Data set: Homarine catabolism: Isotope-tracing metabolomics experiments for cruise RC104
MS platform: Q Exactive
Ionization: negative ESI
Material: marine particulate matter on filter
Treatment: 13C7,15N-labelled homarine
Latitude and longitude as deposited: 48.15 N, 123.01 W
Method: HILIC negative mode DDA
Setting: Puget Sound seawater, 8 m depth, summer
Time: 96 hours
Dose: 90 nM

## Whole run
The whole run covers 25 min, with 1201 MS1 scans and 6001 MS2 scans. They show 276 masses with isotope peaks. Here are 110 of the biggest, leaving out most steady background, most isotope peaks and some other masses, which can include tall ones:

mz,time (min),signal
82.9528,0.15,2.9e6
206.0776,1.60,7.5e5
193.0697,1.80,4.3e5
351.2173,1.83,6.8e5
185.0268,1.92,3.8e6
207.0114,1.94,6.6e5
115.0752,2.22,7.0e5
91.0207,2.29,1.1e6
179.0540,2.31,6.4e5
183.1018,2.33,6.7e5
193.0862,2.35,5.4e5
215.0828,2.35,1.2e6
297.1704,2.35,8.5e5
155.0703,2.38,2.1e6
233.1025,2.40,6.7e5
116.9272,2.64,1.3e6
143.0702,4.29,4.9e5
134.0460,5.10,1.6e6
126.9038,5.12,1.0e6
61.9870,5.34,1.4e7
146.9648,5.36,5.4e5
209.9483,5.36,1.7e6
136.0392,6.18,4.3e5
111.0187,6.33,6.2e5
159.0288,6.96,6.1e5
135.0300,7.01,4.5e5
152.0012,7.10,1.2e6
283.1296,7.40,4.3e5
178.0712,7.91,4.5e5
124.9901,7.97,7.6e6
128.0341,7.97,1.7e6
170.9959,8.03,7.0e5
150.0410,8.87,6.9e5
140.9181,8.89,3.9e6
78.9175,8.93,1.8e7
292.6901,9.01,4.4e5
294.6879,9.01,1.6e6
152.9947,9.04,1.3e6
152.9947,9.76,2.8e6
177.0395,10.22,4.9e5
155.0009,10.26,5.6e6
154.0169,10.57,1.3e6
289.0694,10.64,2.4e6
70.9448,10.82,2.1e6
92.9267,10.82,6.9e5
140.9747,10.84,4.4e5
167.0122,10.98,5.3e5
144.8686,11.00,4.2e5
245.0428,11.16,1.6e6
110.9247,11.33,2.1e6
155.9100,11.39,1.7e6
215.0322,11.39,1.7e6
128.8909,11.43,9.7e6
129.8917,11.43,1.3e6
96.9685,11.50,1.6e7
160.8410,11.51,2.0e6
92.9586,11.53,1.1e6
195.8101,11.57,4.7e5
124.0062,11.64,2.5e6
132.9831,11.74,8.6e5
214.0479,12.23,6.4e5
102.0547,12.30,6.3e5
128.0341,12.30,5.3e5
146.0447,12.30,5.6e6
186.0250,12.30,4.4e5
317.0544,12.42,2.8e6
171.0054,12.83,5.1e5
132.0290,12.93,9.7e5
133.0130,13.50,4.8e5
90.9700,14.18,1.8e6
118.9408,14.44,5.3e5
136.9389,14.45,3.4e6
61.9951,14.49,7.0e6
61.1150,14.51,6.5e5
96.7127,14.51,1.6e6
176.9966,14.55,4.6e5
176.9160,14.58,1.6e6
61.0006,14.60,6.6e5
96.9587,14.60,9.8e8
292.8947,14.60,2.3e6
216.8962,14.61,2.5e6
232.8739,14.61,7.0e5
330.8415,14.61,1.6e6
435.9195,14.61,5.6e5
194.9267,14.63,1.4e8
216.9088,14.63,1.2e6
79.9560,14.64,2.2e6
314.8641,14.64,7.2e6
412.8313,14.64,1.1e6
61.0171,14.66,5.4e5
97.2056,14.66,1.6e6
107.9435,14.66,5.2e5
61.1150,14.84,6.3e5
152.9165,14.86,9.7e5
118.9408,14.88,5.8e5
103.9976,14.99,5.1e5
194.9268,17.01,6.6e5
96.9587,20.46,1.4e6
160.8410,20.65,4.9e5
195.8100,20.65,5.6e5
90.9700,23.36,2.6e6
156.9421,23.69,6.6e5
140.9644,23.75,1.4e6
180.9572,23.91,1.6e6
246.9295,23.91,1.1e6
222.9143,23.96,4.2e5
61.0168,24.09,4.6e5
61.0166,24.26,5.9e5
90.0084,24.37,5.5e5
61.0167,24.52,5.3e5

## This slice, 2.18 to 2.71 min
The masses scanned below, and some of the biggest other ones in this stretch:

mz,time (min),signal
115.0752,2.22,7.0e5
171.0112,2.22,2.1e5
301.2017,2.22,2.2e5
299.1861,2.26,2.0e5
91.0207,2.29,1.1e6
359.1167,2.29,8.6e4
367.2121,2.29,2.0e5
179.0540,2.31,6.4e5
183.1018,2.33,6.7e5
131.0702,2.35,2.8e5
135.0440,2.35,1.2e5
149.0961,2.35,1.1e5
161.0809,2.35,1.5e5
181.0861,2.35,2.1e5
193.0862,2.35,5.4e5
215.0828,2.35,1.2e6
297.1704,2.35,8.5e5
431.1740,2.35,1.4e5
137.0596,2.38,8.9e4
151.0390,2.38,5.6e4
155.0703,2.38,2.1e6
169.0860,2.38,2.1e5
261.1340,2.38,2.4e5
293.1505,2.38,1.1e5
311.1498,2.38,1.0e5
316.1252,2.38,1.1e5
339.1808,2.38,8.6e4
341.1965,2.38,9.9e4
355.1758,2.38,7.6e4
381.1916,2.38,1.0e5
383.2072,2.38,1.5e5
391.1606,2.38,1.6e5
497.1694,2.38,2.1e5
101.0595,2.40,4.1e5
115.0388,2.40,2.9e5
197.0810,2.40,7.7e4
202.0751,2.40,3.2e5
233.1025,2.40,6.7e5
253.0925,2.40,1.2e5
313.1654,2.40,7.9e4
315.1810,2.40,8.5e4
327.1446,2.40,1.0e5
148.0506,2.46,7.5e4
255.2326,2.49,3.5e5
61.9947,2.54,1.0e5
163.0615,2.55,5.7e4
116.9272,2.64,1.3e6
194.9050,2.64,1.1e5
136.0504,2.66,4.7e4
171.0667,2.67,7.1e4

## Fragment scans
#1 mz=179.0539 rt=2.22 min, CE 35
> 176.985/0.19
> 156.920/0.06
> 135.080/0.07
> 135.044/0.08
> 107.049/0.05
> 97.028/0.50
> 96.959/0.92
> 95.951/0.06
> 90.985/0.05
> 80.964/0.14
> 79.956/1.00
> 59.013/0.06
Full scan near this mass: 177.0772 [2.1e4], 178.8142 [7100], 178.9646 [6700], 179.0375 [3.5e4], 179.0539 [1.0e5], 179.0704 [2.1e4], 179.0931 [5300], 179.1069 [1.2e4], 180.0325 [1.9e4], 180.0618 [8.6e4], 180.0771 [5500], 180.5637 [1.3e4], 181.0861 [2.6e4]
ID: Likely multiply charged ion. Another ion of the same compound would help confirm this.

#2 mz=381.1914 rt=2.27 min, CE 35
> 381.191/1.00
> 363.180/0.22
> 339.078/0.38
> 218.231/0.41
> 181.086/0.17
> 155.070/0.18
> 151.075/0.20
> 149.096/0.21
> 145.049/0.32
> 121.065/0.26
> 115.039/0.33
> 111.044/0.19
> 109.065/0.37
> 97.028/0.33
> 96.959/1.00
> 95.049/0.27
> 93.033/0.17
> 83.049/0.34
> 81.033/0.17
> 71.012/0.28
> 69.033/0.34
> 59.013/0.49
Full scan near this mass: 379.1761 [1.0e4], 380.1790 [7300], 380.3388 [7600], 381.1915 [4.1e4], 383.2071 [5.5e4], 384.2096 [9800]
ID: The ion is C20H29O7-. A better scan would help confirm this.

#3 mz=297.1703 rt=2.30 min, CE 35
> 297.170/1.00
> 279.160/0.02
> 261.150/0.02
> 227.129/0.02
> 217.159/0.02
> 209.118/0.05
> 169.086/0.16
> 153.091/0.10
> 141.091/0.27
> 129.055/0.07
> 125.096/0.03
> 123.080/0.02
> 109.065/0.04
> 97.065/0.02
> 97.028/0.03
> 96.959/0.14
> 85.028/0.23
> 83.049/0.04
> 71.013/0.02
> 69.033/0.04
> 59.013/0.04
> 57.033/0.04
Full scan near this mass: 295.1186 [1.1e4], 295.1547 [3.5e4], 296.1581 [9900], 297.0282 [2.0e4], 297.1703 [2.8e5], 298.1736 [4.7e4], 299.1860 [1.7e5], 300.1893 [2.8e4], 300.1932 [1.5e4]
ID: The ion is C16H25O5-. Another ion of the same compound would help confirm this.

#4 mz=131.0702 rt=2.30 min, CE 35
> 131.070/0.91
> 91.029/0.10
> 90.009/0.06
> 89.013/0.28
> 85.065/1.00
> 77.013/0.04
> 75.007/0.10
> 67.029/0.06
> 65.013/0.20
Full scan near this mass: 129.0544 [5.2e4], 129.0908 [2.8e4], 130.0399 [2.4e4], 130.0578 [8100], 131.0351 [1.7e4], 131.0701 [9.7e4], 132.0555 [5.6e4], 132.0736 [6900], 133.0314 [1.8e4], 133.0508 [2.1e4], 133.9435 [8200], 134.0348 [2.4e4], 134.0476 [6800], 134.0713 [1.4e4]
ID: Ion formula probably C6H11O3-. A better scan would help confirm this.

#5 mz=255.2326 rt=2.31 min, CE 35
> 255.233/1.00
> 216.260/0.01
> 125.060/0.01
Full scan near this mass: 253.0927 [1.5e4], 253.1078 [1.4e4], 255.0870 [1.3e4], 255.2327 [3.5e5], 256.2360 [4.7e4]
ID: Ion formula probably C16H31O2-. A better scan would help confirm this.

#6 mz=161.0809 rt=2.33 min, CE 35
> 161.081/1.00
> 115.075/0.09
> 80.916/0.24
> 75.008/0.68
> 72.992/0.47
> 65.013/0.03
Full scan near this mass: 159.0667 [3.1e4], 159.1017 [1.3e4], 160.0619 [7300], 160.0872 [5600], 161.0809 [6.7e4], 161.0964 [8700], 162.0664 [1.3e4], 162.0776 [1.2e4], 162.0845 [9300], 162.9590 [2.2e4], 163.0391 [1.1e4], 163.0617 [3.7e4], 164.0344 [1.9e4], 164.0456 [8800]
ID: Ion formula probably C7H13O4-. Another ion of the same compound would help confirm this.

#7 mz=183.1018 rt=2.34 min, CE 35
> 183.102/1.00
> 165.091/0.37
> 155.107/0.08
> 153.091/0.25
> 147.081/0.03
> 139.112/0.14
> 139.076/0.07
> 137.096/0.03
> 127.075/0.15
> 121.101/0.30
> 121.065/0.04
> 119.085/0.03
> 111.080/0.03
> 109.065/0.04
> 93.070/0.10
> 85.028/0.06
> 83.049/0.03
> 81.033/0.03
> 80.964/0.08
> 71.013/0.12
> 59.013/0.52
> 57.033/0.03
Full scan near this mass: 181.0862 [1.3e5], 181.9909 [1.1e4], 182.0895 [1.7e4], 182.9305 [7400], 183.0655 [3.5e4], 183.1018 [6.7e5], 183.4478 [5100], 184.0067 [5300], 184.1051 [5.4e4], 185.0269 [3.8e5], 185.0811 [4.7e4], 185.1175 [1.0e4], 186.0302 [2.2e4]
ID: The ion is C10H15O3-. A better scan would help confirm this.

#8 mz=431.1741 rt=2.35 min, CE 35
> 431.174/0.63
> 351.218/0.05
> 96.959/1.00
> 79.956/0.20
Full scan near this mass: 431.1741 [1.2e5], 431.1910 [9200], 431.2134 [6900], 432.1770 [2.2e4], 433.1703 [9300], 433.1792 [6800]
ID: Ranked ion formulas (unconfirmed): C22H28FN4S2-, score 0.32.

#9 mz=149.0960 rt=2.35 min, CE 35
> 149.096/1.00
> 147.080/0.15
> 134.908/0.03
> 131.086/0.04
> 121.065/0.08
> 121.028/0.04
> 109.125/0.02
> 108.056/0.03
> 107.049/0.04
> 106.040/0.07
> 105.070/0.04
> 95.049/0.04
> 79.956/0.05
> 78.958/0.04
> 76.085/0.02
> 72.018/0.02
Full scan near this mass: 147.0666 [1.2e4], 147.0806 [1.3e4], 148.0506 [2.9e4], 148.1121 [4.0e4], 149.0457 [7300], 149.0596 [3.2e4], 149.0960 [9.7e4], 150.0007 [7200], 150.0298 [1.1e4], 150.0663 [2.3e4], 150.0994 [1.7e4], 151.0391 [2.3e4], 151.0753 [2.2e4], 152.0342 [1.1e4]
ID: Ion formula probably C10H13O-. Possibly formed in the source.

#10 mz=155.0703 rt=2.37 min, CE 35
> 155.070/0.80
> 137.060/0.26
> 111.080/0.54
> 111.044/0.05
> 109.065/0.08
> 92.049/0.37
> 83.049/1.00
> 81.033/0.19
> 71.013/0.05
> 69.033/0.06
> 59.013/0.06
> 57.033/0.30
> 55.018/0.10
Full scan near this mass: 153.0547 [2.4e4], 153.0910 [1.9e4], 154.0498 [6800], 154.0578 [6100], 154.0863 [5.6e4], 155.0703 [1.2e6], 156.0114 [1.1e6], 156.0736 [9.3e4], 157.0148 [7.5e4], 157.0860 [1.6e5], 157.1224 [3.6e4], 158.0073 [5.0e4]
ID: Ion formula probably C8H11O3-. Possibly formed in the source.

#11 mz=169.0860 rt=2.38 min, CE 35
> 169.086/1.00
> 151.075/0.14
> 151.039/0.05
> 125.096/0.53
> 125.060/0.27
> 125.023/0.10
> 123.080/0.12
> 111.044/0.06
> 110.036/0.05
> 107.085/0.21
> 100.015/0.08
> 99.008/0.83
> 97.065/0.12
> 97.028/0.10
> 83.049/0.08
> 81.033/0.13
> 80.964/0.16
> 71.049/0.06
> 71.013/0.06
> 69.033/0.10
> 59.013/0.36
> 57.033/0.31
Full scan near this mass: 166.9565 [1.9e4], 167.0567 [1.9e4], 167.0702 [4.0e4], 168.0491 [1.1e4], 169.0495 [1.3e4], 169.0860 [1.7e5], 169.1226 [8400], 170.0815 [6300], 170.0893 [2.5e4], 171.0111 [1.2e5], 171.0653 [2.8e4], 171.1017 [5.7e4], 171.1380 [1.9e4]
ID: The ion is C9H13O3-. Possibly formed in the source.

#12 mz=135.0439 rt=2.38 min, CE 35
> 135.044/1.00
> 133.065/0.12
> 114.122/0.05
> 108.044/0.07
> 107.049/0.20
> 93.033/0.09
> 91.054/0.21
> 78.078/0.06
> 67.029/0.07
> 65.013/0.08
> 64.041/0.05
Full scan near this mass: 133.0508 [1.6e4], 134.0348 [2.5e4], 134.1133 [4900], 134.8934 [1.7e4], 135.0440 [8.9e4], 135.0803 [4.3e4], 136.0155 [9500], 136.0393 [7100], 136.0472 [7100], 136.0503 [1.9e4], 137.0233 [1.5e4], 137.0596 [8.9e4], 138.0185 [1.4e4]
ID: Ion formula probably C8H7O2-. Possibly formed in the source.

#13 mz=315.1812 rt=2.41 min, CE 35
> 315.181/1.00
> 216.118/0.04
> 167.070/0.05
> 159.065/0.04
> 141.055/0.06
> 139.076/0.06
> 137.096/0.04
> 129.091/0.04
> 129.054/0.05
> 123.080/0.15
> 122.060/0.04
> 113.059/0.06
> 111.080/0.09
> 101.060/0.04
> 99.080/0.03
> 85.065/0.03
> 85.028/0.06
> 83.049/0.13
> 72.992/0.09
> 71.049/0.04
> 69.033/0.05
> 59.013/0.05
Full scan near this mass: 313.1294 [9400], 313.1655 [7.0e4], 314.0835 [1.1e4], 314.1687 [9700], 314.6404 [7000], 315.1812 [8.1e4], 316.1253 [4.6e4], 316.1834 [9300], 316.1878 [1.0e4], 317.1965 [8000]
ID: Ion formula probably C16H27O6-. Another ion of the same compound would help confirm this.

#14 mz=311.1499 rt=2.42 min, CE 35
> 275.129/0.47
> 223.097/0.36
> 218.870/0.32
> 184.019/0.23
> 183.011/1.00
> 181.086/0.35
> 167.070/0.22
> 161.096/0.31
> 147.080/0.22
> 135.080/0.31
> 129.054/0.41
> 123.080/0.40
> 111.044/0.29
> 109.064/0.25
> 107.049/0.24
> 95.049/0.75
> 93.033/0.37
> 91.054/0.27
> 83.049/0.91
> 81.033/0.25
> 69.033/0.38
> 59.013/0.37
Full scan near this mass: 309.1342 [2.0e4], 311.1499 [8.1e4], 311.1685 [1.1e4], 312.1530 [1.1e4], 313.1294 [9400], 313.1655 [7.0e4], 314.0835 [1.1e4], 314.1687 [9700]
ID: Ion formula probably C16H23O6-. Another ion of the same compound would help confirm this.

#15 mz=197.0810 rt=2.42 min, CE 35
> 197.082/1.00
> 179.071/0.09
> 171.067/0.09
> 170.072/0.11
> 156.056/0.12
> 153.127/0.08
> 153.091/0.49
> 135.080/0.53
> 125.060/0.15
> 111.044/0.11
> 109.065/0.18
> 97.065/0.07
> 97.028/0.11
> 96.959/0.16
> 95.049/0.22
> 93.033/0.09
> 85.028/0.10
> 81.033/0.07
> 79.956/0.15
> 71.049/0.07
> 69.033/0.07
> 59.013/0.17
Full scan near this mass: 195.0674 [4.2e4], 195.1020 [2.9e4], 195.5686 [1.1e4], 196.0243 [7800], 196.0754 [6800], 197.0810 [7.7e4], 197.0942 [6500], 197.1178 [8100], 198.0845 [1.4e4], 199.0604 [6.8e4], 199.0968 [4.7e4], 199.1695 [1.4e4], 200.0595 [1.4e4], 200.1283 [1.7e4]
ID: The ion is C10H13O4-.

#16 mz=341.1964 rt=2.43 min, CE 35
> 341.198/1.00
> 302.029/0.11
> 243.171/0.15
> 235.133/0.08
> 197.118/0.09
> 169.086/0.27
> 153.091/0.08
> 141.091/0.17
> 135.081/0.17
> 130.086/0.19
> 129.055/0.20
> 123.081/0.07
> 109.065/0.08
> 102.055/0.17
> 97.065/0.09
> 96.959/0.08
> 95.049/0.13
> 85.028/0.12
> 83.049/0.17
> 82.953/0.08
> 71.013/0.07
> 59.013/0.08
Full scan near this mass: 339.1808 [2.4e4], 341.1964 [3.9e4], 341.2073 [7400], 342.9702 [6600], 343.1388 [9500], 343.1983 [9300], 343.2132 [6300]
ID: Ion formula probably C18H29O6-.

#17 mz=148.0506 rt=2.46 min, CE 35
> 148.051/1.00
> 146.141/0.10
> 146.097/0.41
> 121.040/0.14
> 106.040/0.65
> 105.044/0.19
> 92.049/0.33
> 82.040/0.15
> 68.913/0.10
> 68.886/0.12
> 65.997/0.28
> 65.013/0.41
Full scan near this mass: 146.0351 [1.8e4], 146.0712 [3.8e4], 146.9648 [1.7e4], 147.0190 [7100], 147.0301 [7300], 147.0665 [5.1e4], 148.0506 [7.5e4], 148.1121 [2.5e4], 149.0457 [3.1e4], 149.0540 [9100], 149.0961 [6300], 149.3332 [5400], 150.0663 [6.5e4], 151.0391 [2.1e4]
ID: Precursor loses HCN to 121.040, C2H2O to 106.040, HNCO to 105.044.

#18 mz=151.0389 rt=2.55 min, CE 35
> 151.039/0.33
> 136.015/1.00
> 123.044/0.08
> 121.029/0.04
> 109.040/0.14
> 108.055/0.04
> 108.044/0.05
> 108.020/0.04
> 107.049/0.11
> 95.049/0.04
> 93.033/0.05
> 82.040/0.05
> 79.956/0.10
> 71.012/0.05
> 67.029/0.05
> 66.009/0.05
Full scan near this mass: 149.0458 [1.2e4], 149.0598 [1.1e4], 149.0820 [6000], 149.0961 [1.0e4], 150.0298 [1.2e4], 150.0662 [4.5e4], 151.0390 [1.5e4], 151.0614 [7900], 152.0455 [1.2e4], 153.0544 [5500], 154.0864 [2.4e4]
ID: Ion formula probably C8H7O3-. A better scan would help confirm this.

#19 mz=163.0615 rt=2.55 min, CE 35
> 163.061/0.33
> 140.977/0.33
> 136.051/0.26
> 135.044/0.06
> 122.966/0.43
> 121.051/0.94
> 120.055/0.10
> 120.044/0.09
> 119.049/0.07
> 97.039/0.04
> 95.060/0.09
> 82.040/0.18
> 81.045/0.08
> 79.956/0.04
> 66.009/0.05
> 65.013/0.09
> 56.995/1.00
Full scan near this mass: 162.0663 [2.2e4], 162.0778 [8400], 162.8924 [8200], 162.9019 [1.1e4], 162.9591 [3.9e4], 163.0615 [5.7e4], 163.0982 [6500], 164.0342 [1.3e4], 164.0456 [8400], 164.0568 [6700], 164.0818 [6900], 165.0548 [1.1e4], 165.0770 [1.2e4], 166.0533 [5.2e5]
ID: Ion formula probably C7H7N4O-. This spectrum alone may not be enough to confirm it. The spectrum may be mixed.

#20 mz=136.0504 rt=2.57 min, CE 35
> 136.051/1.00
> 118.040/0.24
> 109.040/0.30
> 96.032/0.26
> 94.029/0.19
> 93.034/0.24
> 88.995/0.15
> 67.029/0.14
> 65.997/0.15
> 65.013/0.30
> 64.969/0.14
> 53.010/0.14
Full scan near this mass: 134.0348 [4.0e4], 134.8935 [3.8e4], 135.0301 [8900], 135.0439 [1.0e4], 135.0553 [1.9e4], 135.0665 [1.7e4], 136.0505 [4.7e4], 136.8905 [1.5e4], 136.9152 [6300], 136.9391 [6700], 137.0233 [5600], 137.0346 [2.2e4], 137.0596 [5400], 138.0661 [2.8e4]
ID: Ion formula probably C6H6N3O-. A better scan would help confirm this.

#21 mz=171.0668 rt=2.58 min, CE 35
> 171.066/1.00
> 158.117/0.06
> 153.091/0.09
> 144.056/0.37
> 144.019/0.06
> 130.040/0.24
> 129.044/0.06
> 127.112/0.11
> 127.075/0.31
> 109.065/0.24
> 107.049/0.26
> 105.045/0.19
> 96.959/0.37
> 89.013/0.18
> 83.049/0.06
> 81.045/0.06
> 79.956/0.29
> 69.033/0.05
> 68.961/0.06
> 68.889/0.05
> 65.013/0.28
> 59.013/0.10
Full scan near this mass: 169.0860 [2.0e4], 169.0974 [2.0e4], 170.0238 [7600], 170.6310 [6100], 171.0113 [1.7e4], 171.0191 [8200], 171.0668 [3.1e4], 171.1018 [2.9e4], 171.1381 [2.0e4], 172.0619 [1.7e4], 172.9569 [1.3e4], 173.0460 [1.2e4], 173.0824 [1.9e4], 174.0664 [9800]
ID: Ion formula probably C8H11O4-. This spectrum alone may not be enough to confirm it. The spectrum may be mixed.

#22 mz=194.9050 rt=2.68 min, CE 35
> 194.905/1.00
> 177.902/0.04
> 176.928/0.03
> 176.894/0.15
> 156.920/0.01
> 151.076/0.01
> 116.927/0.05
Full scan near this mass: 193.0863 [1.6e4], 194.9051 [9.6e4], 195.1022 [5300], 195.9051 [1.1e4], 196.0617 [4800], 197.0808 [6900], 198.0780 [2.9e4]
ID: Likely inorganic or metal-containing ion.

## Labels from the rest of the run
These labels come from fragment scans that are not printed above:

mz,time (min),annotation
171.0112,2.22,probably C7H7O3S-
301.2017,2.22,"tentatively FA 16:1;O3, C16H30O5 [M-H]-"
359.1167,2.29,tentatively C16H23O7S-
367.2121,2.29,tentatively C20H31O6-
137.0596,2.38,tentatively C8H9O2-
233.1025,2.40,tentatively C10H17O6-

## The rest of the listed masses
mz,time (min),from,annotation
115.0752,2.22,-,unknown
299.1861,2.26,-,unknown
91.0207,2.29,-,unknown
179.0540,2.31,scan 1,probably a multiply charged ion
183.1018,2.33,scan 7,probably C10H15O3-
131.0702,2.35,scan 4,tentatively C6H11O3-
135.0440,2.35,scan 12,tentatively C8H7O2-
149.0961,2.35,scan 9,tentatively C10H13O-
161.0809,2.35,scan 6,tentatively C7H13O4-
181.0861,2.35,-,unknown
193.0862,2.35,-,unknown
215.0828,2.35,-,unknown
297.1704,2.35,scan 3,probably C16H25O5-
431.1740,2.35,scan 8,unknown
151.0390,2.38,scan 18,tentatively C8H7O3-
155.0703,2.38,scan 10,tentatively C8H11O3-
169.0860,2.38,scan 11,probably C9H13O3-
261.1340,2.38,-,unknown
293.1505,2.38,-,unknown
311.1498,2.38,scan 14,tentatively C16H23O6-
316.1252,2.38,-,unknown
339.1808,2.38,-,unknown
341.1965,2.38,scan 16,tentatively C18H29O6-
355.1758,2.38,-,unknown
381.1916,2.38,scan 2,probably C20H29O7-
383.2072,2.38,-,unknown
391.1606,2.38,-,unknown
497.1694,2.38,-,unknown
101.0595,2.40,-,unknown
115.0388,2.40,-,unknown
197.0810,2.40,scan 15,probably C10H13O4-
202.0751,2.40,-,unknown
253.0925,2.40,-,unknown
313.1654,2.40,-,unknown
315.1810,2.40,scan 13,tentatively C16H27O6-
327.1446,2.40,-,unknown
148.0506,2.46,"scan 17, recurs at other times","unknown (perhaps background, or a peak's tail)"
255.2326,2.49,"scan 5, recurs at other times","tentatively C16H31O2- (perhaps background, or a peak's tail)"
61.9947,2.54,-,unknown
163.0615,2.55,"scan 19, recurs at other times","tentatively C7H7N4O- (the spectrum may be mixed) (perhaps background, or a peak's tail)"
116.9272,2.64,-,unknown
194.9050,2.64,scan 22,probably an inorganic or metal-containing ion
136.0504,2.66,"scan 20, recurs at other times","tentatively C6H6N3O- (perhaps background, or a peak's tail)"
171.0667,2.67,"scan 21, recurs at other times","tentatively C8H11O4- (the spectrum may be mixed) (perhaps background, or a peak's tail)"